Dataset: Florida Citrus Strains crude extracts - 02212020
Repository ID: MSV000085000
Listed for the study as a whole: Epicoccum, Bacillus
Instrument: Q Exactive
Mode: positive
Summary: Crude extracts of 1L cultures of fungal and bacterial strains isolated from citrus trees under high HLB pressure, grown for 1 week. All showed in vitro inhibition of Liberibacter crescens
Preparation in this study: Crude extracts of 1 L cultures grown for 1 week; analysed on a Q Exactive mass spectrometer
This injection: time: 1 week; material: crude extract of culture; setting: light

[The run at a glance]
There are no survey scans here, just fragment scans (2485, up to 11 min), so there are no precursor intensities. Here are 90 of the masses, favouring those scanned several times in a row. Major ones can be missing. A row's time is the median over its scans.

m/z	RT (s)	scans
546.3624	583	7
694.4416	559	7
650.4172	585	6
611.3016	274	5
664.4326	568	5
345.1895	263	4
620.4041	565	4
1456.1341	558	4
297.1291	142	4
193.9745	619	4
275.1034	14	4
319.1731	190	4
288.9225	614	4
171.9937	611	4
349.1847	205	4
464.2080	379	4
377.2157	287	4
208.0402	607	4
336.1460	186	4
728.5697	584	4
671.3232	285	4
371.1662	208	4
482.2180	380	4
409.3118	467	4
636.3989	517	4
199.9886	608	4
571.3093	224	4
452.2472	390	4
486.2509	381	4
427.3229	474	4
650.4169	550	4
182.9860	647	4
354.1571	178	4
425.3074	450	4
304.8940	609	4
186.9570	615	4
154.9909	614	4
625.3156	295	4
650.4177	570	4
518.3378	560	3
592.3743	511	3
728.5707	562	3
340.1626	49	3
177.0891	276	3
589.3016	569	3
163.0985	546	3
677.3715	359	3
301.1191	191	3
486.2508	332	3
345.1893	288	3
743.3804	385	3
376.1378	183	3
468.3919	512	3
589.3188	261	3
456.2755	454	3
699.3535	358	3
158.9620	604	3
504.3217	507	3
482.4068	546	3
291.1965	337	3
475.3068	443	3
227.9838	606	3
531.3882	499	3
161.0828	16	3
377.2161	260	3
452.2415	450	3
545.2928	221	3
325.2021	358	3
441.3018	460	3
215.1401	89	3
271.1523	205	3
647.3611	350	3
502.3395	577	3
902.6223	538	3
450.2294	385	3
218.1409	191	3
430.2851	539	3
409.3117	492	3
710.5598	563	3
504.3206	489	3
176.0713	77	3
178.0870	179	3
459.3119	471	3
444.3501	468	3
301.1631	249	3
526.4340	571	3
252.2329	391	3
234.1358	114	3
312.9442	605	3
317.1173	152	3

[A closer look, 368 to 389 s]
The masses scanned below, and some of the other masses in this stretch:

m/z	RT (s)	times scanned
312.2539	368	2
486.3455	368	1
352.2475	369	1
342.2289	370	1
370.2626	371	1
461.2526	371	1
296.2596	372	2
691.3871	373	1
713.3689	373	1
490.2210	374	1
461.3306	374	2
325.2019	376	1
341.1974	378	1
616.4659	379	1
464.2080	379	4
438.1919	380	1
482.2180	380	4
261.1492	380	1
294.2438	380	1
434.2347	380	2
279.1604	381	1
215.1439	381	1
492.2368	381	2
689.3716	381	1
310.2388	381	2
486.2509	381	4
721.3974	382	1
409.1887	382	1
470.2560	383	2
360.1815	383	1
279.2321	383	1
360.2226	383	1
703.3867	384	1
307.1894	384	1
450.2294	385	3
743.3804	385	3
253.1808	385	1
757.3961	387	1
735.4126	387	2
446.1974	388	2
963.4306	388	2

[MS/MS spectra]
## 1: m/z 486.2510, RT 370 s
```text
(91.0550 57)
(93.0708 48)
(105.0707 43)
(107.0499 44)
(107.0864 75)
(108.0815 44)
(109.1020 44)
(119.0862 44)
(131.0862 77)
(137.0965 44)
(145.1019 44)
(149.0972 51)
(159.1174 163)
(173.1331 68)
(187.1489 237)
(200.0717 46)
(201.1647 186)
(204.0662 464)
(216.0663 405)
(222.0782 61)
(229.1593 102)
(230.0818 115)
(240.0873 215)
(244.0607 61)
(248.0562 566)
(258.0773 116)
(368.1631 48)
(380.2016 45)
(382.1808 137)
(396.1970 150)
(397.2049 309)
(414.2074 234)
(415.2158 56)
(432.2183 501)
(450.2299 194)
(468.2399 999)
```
Ion formula C27H36NO7+; adduct and structure open.
Peaks: 468.2399 C27H34NO6+ (loss of H2O) | 450.2299 C27H32NO5+ (loss of 2 H2O) | 432.2183 C27H30NO4+ (loss of 3 H2O) | 414.2074 C27H28NO3+ | 397.2049 C27H27NO2+• | 396.1970 C27H26NO2+ | 382.1808 C26H24NO2+ | 258.0773 C14H12NO4+ | 248.0562 C12H10NO5+ | 244.0607 C13H10NO4+ | 240.0873 C11H14NO5+ | 230.0818 C13H12NO3+ | 229.1593 C16H21O+ | 222.0782 C11H12NO4+ | 216.0663 C12H10NO3+ | 204.0662 C11H10NO3+ | 201.1647 C15H21+ | 200.0717 C12H10NO2+ | 187.1489 C14H19+ | 173.1331 C13H17+ | 159.1174 C12H15+ | 149.0972 C10H13O+ | 145.1019 C11H13+ | 137.0965 C9H13O+ | 131.0862 C10H11+ | 119.0862 C9H11+ | 109.1020 C8H13+ | 108.0815 C7H10N+ | 107.0864 C8H11+ | 107.0499 C7H7O+ | 105.0707 C8H9+ | 93.0708 C7H9+ | 91.0550 C7H7+

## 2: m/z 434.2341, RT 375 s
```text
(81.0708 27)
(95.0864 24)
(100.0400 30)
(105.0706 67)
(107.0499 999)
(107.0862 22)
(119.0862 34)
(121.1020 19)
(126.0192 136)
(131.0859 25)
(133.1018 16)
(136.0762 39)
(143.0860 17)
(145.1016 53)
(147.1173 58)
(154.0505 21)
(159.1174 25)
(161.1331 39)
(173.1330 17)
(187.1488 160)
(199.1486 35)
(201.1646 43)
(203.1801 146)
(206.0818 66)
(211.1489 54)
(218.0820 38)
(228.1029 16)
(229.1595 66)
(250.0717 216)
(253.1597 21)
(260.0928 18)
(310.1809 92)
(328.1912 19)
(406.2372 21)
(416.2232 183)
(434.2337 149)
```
C27H32NO4+; most likely C27H31NO4 as [M+H]+. No structure assigned.
Peaks: 434.2337 C27H32NO4+ (precursor) | 416.2232 C27H30NO3+ (loss of H2O) | 310.1809 C20H24NO2+ | 229.1595 C16H21O+ | 211.1489 C16H19+ | 206.0818 C11H12NO3+ | 203.1801 C15H23+ | 201.1646 C15H21+ | 187.1488 C14H19+ | 147.1173 C11H15+ | 145.1016 C11H13+ | 126.0192 C5H4NO3+ | 107.0499 C7H7O+ | 105.0706 C8H9+

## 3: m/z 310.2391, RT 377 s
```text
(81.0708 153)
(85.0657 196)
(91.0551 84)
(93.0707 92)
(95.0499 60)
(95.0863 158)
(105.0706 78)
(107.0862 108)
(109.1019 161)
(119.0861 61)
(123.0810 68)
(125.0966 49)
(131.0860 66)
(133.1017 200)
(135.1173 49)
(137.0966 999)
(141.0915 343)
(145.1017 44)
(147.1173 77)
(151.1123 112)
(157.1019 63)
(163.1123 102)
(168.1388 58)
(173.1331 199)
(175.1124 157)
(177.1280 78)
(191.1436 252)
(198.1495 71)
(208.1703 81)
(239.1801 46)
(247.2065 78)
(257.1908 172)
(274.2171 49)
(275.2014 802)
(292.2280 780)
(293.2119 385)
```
Ion formula C18H32NO3+; adduct and structure open.
Peaks: 293.2119 C18H29O3+ (loss of NH3) | 292.2280 C18H30NO2+ (loss of H2O) | 275.2014 C18H27O2+ (loss of H2O + NH3) | 274.2171 C18H28NO+ (loss of 2 H2O) | 257.1908 C18H25O+ (loss of 2 H2O + NH3) | 247.2065 C17H27O+ (loss of CH5NO2) | 239.1801 C18H23+ | 208.1703 C13H22NO+ | 198.1495 C11H20NO2+ | 191.1436 C13H19O+ | 177.1280 C12H17O+ | 168.1388 C10H18NO+ | 163.1123 C11H15O+ | 157.1019 C12H13+ | 151.1123 C10H15O+ | 147.1173 C11H15+ | 145.1017 C11H13+ | 141.0915 C8H13O2+ | 137.0966 C9H13O+ | 135.1173 C10H15+ | 133.1017 C10H13+ | 131.0860 C10H11+ | 125.0966 C8H13O+ | 123.0810 C8H11O+ | 119.0861 C9H11+ | 109.1019 C8H13+ | 107.0862 C8H11+ | 105.0706 C8H9+ | 95.0863 C7H11+ | 95.0499 C6H7O+ | 93.0707 C7H9+ | 91.0551 C7H7+ | 85.0657 C5H9O+ | 81.0708 C6H9+

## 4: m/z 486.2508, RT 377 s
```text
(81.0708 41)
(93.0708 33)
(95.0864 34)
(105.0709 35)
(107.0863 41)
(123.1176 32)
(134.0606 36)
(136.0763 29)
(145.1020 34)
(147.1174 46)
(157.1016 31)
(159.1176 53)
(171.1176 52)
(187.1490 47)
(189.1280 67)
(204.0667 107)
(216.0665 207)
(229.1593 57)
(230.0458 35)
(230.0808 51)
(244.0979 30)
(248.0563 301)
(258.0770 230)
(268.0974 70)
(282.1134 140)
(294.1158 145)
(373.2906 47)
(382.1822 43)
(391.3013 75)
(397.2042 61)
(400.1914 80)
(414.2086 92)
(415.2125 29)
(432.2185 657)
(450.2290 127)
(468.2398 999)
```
Ion formula C27H36NO7+; adduct and structure open.
Peaks: 468.2398 C27H34NO6+ (loss of H2O) | 450.2290 C27H32NO5+ (loss of 2 H2O) | 432.2185 C27H30NO4+ (loss of 3 H2O) | 414.2086 C27H28NO3+ | 400.1914 C26H26NO3+ | 397.2042 C24H29O5+ (loss of C3H7NO2) | 382.1822 C26H24NO2+ | 282.1134 C17H16NO3+ | 268.0974 C16H14NO3+ | 258.0770 C14H12NO4+ | 248.0563 C12H10NO5+ | 229.1593 C16H21O+ | 216.0665 C12H10NO3+ | 204.0667 C11H10NO3+ | 189.1280 C13H17O+ | 187.1490 C14H19+ | 171.1176 C13H15+ | 159.1176 C12H15+ | 147.1174 C11H15+ | 107.0863 C8H11+ | 81.0708 C6H9+

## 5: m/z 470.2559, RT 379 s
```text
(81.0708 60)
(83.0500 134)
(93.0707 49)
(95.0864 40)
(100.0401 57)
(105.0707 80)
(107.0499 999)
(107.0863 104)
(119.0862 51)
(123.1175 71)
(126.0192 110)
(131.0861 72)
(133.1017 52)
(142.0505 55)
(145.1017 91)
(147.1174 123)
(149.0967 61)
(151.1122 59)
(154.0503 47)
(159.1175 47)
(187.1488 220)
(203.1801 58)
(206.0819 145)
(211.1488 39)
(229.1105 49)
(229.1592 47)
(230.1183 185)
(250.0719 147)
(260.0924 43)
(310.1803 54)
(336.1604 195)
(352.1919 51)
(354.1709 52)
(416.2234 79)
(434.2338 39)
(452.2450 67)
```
Ion formula C27H36NO6+; adduct and structure open.
Peaks: 452.2450 C27H34NO5+ (loss of H2O) | 416.2234 C27H30NO3+ (loss of 3 H2O) | 354.1709 C21H24NO4+ | 352.1919 C22H26NO3+ | 336.1604 C21H22NO3+ | 260.0924 C14H14NO4+ | 250.0719 C12H12NO5+ | 230.1183 C14H16NO2+ | 229.1592 C16H21O+ | 206.0819 C11H12NO3+ | 203.1801 C15H23+ | 187.1488 C14H19+ | 159.1175 C12H15+ | 154.0503 C7H8NO3+ | 151.1122 C10H15O+ | 149.0967 C10H13O+ | 147.1174 C11H15+ | 145.1017 C11H13+ | 142.0505 C6H8NO3+ | 133.1017 C10H13+ | 131.0861 C10H11+ | 126.0192 C5H4NO3+ | 123.1175 C9H15+ | 119.0862 C9H11+ | 107.0863 C8H11+ | 107.0499 C7H7O+ | 105.0707 C8H9+ | 100.0401 C4H6NO2+ | 93.0707 C7H9+ | 83.0500 C5H7O+ | 81.0708 C6H9+

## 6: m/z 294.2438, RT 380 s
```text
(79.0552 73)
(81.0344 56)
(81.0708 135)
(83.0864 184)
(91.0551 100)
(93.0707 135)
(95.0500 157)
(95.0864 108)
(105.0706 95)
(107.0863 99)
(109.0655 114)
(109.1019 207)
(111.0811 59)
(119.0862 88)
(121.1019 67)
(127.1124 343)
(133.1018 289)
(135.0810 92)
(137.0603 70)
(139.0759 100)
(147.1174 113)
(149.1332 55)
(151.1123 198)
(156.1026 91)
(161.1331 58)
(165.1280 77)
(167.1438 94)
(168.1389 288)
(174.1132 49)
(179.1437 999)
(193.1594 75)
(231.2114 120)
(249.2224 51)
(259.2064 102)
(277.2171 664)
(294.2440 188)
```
Ion formula C18H32NO2+; adduct and structure open.
Peaks: 294.2440 C18H32NO2+ (precursor) | 277.2171 C18H29O2+ (loss of NH3) | 259.2064 C18H27O+ (loss of H2O + NH3) | 249.2224 C17H29O+ (loss of CH3NO) | 231.2114 C17H27+ (loss of CH5NO2) | 193.1594 C13H21O+ | 179.1437 C12H19O+ | 168.1389 C10H18NO+ | 167.1438 C11H19O+ | 165.1280 C11H17O+ | 161.1331 C12H17+ | 156.1026 C8H14NO2+ | 151.1123 C10H15O+ | 149.1332 C11H17+ | 147.1174 C11H15+ | 139.0759 C8H11O2+ | 137.0603 C8H9O2+ | 135.0810 C9H11O+ | 133.1018 C10H13+ | 127.1124 C8H15O+ | 121.1019 C9H13+ | 119.0862 C9H11+ | 111.0811 C7H11O+ | 109.1019 C8H13+ | 109.0655 C7H9O+ | 107.0863 C8H11+ | 105.0706 C8H9+ | 95.0864 C7H11+ | 95.0500 C6H7O+ | 93.0707 C7H9+ | 91.0551 C7H7+ | 83.0864 C6H11+ | 81.0708 C6H9+ | 81.0344 C5H5O+ | 79.0552 C6H7+

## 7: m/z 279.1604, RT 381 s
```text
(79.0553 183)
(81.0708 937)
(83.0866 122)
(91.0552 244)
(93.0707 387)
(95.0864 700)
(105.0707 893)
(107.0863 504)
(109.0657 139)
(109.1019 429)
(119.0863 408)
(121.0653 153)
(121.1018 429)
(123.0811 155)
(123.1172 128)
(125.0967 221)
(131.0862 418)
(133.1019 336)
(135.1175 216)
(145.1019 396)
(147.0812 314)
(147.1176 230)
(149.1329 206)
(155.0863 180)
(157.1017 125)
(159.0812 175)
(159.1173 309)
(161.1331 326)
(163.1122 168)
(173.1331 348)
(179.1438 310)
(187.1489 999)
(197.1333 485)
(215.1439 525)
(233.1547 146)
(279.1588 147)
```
Ion formula C16H23O4+; adduct and structure open.
Peaks: 279.1588 C16H23O4+ (precursor) | 233.1547 C15H21O2+ (loss of CH2O2) | 215.1439 C15H19O+ (loss of CH2O2 + H2O) | 197.1333 C15H17+ | 187.1489 C14H19+ (loss of C2H4O4) | 179.1438 C12H19O+ | 173.1331 C13H17+ | 163.1122 C11H15O+ | 161.1331 C12H17+ | 159.1173 C12H15+ | 159.0812 C11H11O+ | 157.1017 C12H13+ | 149.1329 C11H17+ | 147.1176 C11H15+ | 147.0812 C10H11O+ | 145.1019 C11H13+ | 135.1175 C10H15+ | 133.1019 C10H13+ | 131.0862 C10H11+ | 125.0967 C8H13O+ | 123.1172 C9H15+ | 123.0811 C8H11O+ | 121.1018 C9H13+ | 121.0653 C8H9O+ | 119.0863 C9H11+ | 109.1019 C8H13+ | 109.0657 C7H9O+ | 107.0863 C8H11+ | 105.0707 C8H9+ | 95.0864 C7H11+ | 93.0707 C7H9+ | 91.0552 C7H7+ | 83.0866 C6H11+ | 81.0708 C6H9+ | 79.0553 C6H7+

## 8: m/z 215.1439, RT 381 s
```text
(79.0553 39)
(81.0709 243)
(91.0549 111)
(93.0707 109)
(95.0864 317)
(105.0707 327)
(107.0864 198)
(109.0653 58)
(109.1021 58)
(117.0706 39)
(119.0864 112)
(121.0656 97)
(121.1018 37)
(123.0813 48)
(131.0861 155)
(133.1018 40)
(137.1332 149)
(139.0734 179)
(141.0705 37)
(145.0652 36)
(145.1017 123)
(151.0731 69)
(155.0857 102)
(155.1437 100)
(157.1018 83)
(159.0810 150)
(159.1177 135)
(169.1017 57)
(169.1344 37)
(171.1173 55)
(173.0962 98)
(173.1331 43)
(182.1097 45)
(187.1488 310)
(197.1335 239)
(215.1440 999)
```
Ion formula C15H19O+; adduct and structure open.
Peaks: 215.1440 C15H19O+ (precursor) | 197.1335 C15H17+ (loss of H2O) | 187.1488 C14H19+ (loss of CO) | 182.1097 C14H14+• | 173.1331 C13H17+ (loss of C2H2O) | 173.0962 C12H13O+ (loss of C3H6) | 171.1173 C13H15+ (loss of C2H4O) | 169.1017 C13H13+ (loss of C2H6O) | 159.1177 C12H15+ (loss of C3H4O) | 159.0810 C11H11O+ (loss of C4H8) | 157.1018 C12H13+ (loss of C3H6O) | 155.0857 C12H11+ (loss of C3H8O) | 145.1017 C11H13+ (loss of C4H6O) | 145.0652 C10H9O+ (loss of C5H10) | 141.0705 C11H9+ (loss of C4H10O) | 133.1018 C10H13+ (loss of C5H6O) | 131.0861 C10H11+ (loss of C5H8O) | 123.0813 C8H11O+ (loss of C7H8) | 121.1018 C9H13+ (loss of C6H6O) | 121.0656 C8H9O+ (loss of C7H10) | 119.0864 C9H11+ (loss of C6H8O) | 117.0706 C9H9+ (loss of C6H10O) | 109.1021 C8H13+ | 109.0653 C7H9O+ | 107.0864 C8H11+ | 105.0707 C8H9+ | 95.0864 C7H11+ | 93.0707 C7H9+ | 91.0549 C7H7+ | 81.0709 C6H9+ | 79.0553 C6H7+

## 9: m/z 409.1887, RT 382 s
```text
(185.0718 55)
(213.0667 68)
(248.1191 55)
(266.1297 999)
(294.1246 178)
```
Candidate ion formulas, none certain: C22H25N4O4+ 0.66. Top candidate: [M+H]+ of C22H24N4O4. Assuming C22H25N4O4+: assigned product ions: 294.1246 C17H16N3O2+, 266.1297 C16H16N3O+, 248.1191 C16H14N3+, 213.0667 C12H9N2O2+, 185.0718 C11H9N2O+.

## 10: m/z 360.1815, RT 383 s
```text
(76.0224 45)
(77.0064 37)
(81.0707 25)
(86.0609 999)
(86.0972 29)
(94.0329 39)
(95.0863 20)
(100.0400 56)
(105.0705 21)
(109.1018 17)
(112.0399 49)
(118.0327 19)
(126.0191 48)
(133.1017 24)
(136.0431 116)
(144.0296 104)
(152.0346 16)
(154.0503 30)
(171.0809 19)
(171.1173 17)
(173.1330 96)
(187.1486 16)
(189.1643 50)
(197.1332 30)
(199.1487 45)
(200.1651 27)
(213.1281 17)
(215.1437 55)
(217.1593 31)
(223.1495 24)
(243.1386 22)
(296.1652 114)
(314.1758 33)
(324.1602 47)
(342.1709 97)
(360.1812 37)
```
Ion formula C20H26NO5+; adduct and structure open.
Peaks: 360.1812 C20H26NO5+ (precursor) | 342.1709 C20H24NO4+ (loss of H2O) | 324.1602 C20H22NO3+ (loss of 2 H2O) | 296.1652 C19H22NO2+ (loss of CH2O2 + H2O) | 215.1437 C15H19O+ | 199.1487 C15H19+ | 189.1643 C14H21+ | 173.1330 C13H17+ | 144.0296 C5H6NO4+ | 126.0191 C5H4NO3+ | 112.0399 C5H6NO2+ | 100.0400 C4H6NO2+ | 86.0609 C4H8NO+

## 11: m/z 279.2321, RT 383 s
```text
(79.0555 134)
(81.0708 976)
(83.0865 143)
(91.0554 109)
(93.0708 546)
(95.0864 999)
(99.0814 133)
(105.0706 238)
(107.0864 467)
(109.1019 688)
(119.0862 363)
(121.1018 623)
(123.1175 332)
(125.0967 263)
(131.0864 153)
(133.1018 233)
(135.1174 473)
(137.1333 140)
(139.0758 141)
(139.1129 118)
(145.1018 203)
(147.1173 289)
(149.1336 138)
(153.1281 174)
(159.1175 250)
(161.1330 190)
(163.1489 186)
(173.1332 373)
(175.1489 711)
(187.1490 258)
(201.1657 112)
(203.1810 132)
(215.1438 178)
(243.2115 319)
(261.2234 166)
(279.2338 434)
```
Probably FA 18:3, C18H30O2, as [M+H]+.
Peaks: 279.2338 C18H31O2+ (precursor) | 261.2234 C18H29O+ (loss of H2O) | 243.2115 C18H27+ (loss of 2 H2O) | 203.1810 C15H23+ (loss of C3H8O2) | 201.1657 C15H21+ | 175.1489 C13H19+ | 163.1489 C12H19+ | 161.1330 C12H17+ | 153.1281 C10H17O+ | 149.1336 C11H17+ | 147.1173 C11H15+ | 145.1018 C11H13+ | 139.1129 C9H15O+ | 139.0758 C8H11O2+ | 137.1333 C10H17+ | 135.1174 C10H15+ | 133.1018 C10H13+ | 131.0864 C10H11+ | 125.0967 C8H13O+ | 123.1175 C9H15+ | 121.1018 C9H13+ | 119.0862 C9H11+ | 109.1019 C8H13+ | 107.0864 C8H11+ | 105.0706 C8H9+ | 99.0814 C6H11O+ | 95.0864 C7H11+ | 93.0708 C7H9+ | 91.0554 C7H7+ | 83.0865 C6H11+ | 81.0708 C6H9+ | 79.0555 C6H7+

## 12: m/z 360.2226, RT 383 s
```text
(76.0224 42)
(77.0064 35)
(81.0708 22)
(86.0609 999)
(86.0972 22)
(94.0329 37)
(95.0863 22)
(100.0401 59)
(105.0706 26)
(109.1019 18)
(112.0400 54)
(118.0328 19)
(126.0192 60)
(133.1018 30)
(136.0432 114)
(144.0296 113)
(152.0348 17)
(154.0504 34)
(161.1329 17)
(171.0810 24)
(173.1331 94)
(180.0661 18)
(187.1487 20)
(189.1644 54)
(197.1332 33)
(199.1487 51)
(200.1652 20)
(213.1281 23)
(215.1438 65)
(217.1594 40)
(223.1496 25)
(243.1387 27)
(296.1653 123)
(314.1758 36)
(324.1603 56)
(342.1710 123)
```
Candidate ion formulas, none certain: C18H34NO4S+ 0.65. Top candidate: [M+H]+ of C18H33NO4S. Assuming C18H34NO4S+: assigned ions: 217.1594 C15H21O+, 215.1438 C15H19O+, 199.1487 C15H19+, 189.1644 C14H21+, 173.1331 C13H17+, 144.0296 C5H6NO4+, 136.0432 C4H10NO2S+, 126.0192 C5H4NO3+, 112.0400 C5H6NO2+, 100.0401 C4H6NO2+, 86.0609 C4H8NO+, 76.0224 C2H6NS+.

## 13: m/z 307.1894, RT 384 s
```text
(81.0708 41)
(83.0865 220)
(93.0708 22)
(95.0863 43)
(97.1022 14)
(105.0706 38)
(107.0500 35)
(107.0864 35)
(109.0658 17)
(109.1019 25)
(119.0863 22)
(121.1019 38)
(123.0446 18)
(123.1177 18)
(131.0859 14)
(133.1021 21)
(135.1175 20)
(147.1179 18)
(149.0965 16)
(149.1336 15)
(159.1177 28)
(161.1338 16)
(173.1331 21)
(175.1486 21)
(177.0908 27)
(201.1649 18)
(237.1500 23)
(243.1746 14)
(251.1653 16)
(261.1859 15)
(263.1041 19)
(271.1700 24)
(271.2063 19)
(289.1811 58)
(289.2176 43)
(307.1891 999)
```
Tentative composition C16H28NaO4+. Another ion of the same compound would help confirm this.
Peaks: 307.1891 C16H28NaO4+ (precursor) | 251.1653 C15H23O3+ | 237.1500 C14H21O3+ | 201.1649 C15H21+ | 175.1486 C13H19+ | 173.1331 C13H17+ | 161.1338 C12H17+ | 159.1177 C12H15+ | 149.1336 C11H17+ | 149.0965 C10H13O+ | 147.1179 C11H15+ | 135.1175 C10H15+ | 133.1021 C10H13+ | 131.0859 C10H11+ | 123.1177 C9H15+ | 123.0446 C7H7O2+ | 121.1019 C9H13+ | 119.0863 C9H11+ | 109.1019 C8H13+ | 109.0658 C7H9O+ | 107.0864 C8H11+ | 107.0500 C7H7O+ | 105.0706 C8H9+ | 97.1022 C7H13+ | 95.0863 C7H11+ | 93.0708 C7H9+ | 83.0865 C6H11+ | 81.0708 C6H9+

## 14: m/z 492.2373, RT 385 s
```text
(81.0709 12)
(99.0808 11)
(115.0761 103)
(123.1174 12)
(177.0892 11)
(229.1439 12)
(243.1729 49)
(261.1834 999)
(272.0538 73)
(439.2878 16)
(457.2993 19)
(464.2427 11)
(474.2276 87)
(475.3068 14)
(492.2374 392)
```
C27H35NNaO6+; most likely C27H35NO6 as [M+Na]+. No structure assigned. Another ion of the same compound would help confirm this.
Peaks: 492.2374 C27H35NNaO6+ (precursor) | 474.2276 C27H33NNaO5+ (loss of H2O) | 272.0538 C12H11NNaO5+ | 261.1834 C15H26NaO2+ | 243.1729 C15H24NaO+ | 115.0761 C6H11O2+

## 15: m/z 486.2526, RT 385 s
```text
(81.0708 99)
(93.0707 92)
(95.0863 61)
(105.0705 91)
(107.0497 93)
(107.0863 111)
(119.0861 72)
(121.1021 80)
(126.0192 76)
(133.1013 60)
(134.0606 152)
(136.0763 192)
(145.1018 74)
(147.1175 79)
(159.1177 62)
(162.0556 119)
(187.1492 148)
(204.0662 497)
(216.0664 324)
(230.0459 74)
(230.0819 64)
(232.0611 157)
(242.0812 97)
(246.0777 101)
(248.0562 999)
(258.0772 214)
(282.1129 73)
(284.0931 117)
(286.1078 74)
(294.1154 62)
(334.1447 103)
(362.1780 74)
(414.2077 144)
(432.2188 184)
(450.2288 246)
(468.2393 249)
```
C27H36NO7+; most likely C27H35NO7 as [M+H]+. No structure assigned.
Peaks: 468.2393 C27H34NO6+ (loss of H2O) | 450.2288 C27H32NO5+ (loss of 2 H2O) | 432.2188 C27H30NO4+ (loss of 3 H2O) | 414.2077 C27H28NO3+ | 286.1078 C16H16NO4+ | 284.0931 C16H14NO4+ | 282.1129 C17H16NO3+ | 258.0772 C14H12NO4+ | 248.0562 C12H10NO5+ | 246.0777 C13H12NO4+ | 232.0611 C12H10NO4+ | 230.0819 C13H12NO3+ | 230.0459 C12H8NO4+ | 216.0664 C12H10NO3+ | 204.0662 C11H10NO3+ | 187.1492 C14H19+ | 162.0556 C9H8NO2+ | 159.1177 C12H15+ | 147.1175 C11H15+ | 145.1018 C11H13+ | 136.0763 C8H10NO+ | 134.0606 C8H8NO+ | 133.1013 C10H13+ | 126.0192 C5H4NO3+ | 121.1021 C9H13+ | 119.0861 C9H11+ | 107.0863 C8H11+ | 107.0497 C7H7O+ | 105.0705 C8H9+ | 95.0863 C7H11+ | 93.0707 C7H9+ | 81.0708 C6H9+

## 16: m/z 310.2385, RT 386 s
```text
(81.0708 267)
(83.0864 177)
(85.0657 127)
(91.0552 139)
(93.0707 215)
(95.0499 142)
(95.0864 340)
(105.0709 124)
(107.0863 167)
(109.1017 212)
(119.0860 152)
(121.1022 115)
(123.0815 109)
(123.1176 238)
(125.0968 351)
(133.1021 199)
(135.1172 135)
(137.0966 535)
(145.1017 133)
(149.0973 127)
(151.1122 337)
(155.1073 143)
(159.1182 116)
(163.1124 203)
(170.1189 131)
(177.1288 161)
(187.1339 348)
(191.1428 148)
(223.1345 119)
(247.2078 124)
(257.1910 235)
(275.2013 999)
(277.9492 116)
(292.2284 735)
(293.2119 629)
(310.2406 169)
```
Ion formula C18H32NO3+; adduct and structure open.
Peaks: 310.2406 C18H32NO3+ (precursor) | 293.2119 C18H29O3+ (loss of NH3) | 292.2284 C18H30NO2+ (loss of H2O) | 275.2013 C18H27O2+ (loss of H2O + NH3) | 257.1910 C18H25O+ (loss of 2 H2O + NH3) | 247.2078 C17H27O+ (loss of CH5NO2) | 223.1345 C13H19O3+ (loss of C5H13N) | 187.1339 C10H19O3+ | 177.1288 C12H17O+ | 170.1189 C9H16NO2+ | 163.1124 C11H15O+ | 159.1182 C12H15+ | 155.1073 C9H15O2+ | 151.1122 C10H15O+ | 149.0973 C10H13O+ | 145.1017 C11H13+ | 137.0966 C9H13O+ | 135.1172 C10H15+ | 133.1021 C10H13+ | 125.0968 C8H13O+ | 123.1176 C9H15+ | 123.0815 C8H11O+ | 121.1022 C9H13+ | 119.0860 C9H11+ | 109.1017 C8H13+ | 107.0863 C8H11+ | 105.0709 C8H9+ | 95.0864 C7H11+ | 95.0499 C6H7O+ | 93.0707 C7H9+ | 91.0552 C7H7+ | 85.0657 C5H9O+ | 83.0864 C6H11+ | 81.0708 C6H9+

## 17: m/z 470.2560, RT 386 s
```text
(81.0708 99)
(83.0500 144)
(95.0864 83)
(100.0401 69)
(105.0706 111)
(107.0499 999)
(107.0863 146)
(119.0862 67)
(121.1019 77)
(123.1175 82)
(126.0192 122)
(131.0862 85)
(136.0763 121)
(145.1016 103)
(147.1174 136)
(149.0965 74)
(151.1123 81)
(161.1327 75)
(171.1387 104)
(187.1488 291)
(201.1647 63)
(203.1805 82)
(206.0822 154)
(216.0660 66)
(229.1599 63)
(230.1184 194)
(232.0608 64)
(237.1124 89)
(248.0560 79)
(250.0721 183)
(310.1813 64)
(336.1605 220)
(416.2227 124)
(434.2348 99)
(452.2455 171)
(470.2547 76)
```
Appears at about the same time as scan 14, and together they fit one molecule, C27H35NO6, as [M+Na]+ there and [M+H]+ here. That would make the ion C27H36NO6+.
Peaks: 470.2547 C27H36NO6+ (precursor) | 452.2455 C27H34NO5+ (loss of H2O) | 434.2348 C27H32NO4+ (loss of 2 H2O) | 416.2227 C27H30NO3+ (loss of 3 H2O) | 336.1605 C21H22NO3+ | 310.1813 C20H24NO2+ | 250.0721 C12H12NO5+ | 248.0560 C12H10NO5+ | 232.0608 C12H10NO4+ | 230.1184 C14H16NO2+ | 229.1599 C16H21O+ | 216.0660 C12H10NO3+ | 206.0822 C11H12NO3+ | 203.1805 C15H23+ | 201.1647 C15H21+ | 187.1488 C14H19+ | 171.1387 C10H19O2+ | 161.1327 C12H17+ | 151.1123 C10H15O+ | 149.0965 C10H13O+ | 147.1174 C11H15+ | 145.1016 C11H13+ | 136.0763 C8H10NO+ | 131.0862 C10H11+ | 126.0192 C5H4NO3+ | 123.1175 C9H15+ | 121.1019 C9H13+ | 119.0862 C9H11+ | 107.0863 C8H11+ | 107.0499 C7H7O+ | 105.0706 C8H9+ | 100.0401 C4H6NO2+ | 95.0864 C7H11+ | 83.0500 C5H7O+ | 81.0708 C6H9+

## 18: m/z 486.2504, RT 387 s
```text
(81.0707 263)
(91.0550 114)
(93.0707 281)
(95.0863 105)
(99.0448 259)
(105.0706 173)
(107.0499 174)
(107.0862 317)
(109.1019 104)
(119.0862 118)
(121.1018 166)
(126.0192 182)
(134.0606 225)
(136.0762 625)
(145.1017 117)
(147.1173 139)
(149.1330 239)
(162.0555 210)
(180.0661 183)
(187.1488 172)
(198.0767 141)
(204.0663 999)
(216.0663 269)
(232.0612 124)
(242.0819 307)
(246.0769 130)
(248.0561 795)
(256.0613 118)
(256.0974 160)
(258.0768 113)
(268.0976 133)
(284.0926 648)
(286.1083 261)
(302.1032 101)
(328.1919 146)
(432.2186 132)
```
C27H36NO7+; most likely C27H35NO7 as [M+H]+. No structure assigned.
Peaks: 432.2186 C27H30NO4+ (loss of 3 H2O) | 328.1919 C20H26NO3+ | 302.1032 C16H16NO5+ | 286.1083 C16H16NO4+ | 284.0926 C16H14NO4+ | 268.0976 C16H14NO3+ | 258.0768 C14H12NO4+ | 256.0974 C15H14NO3+ | 256.0613 C14H10NO4+ | 248.0561 C12H10NO5+ | 246.0769 C13H12NO4+ | 242.0819 C14H12NO3+ | 232.0612 C12H10NO4+ | 216.0663 C12H10NO3+ | 204.0663 C11H10NO3+ | 198.0767 C9H12NO4+ | 187.1488 C14H19+ | 180.0661 C9H10NO3+ | 162.0555 C9H8NO2+ | 149.1330 C11H17+ | 147.1173 C11H15+ | 145.1017 C11H13+ | 136.0762 C8H10NO+ | 134.0606 C8H8NO+ | 126.0192 C5H4NO3+ | 121.1018 C9H13+ | 119.0862 C9H11+ | 109.1019 C8H13+ | 107.0862 C8H11+ | 107.0499 C7H7O+ | 105.0706 C8H9+ | 99.0448 C5H7O2+ | 95.0863 C7H11+ | 93.0707 C7H9+ | 91.0550 C7H7+ | 81.0707 C6H9+

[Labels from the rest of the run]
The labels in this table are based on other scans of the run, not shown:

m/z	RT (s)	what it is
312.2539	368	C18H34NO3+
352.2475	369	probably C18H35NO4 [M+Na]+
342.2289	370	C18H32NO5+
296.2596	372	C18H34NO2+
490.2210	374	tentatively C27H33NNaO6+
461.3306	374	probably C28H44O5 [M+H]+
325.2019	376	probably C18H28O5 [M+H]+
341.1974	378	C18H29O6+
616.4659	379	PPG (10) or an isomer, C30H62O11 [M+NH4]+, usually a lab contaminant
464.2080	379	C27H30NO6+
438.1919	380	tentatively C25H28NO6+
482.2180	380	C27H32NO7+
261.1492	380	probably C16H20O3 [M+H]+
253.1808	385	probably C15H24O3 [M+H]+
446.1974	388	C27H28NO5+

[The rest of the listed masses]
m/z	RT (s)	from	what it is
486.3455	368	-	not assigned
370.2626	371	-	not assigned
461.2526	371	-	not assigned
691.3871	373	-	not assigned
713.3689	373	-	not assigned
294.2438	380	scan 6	C18H32NO2+
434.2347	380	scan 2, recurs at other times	probably C27H31NO4 [M+H]+ (perhaps background, or a peak's tail)
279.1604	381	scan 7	C16H23O4+
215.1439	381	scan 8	C15H19O+
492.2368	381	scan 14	probably C27H35NO6 [M+Na]+
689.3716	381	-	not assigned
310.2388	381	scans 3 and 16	C18H32NO3+
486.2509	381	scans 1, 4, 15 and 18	probably C27H35NO7 [M+H]+
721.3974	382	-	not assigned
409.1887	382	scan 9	not assigned
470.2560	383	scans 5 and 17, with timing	probably [M+H]+ of the molecule that gives 492.2368 (C27H35NO6)
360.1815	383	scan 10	C20H26NO5+
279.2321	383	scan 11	likely FA 18:3, C18H30O2 [M+H]+
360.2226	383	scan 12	not assigned
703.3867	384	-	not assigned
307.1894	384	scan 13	tentatively C16H28NaO4+
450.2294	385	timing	probably [M+H-2H2O]+ of the molecule that gives 486.2509 (C27H35NO7)
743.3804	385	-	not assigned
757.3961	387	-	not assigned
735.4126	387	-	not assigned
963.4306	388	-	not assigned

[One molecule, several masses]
- At 381 s, 2 masses probably come from one molecule, C27H35NO6: 492.2368 [M+Na]+ and 470.2560 [M+H]+.
- At 381 s, 2 masses probably come from one molecule, C27H35NO7: 486.2509 [M+H]+ and 450.2294 [M+H-2H2O]+.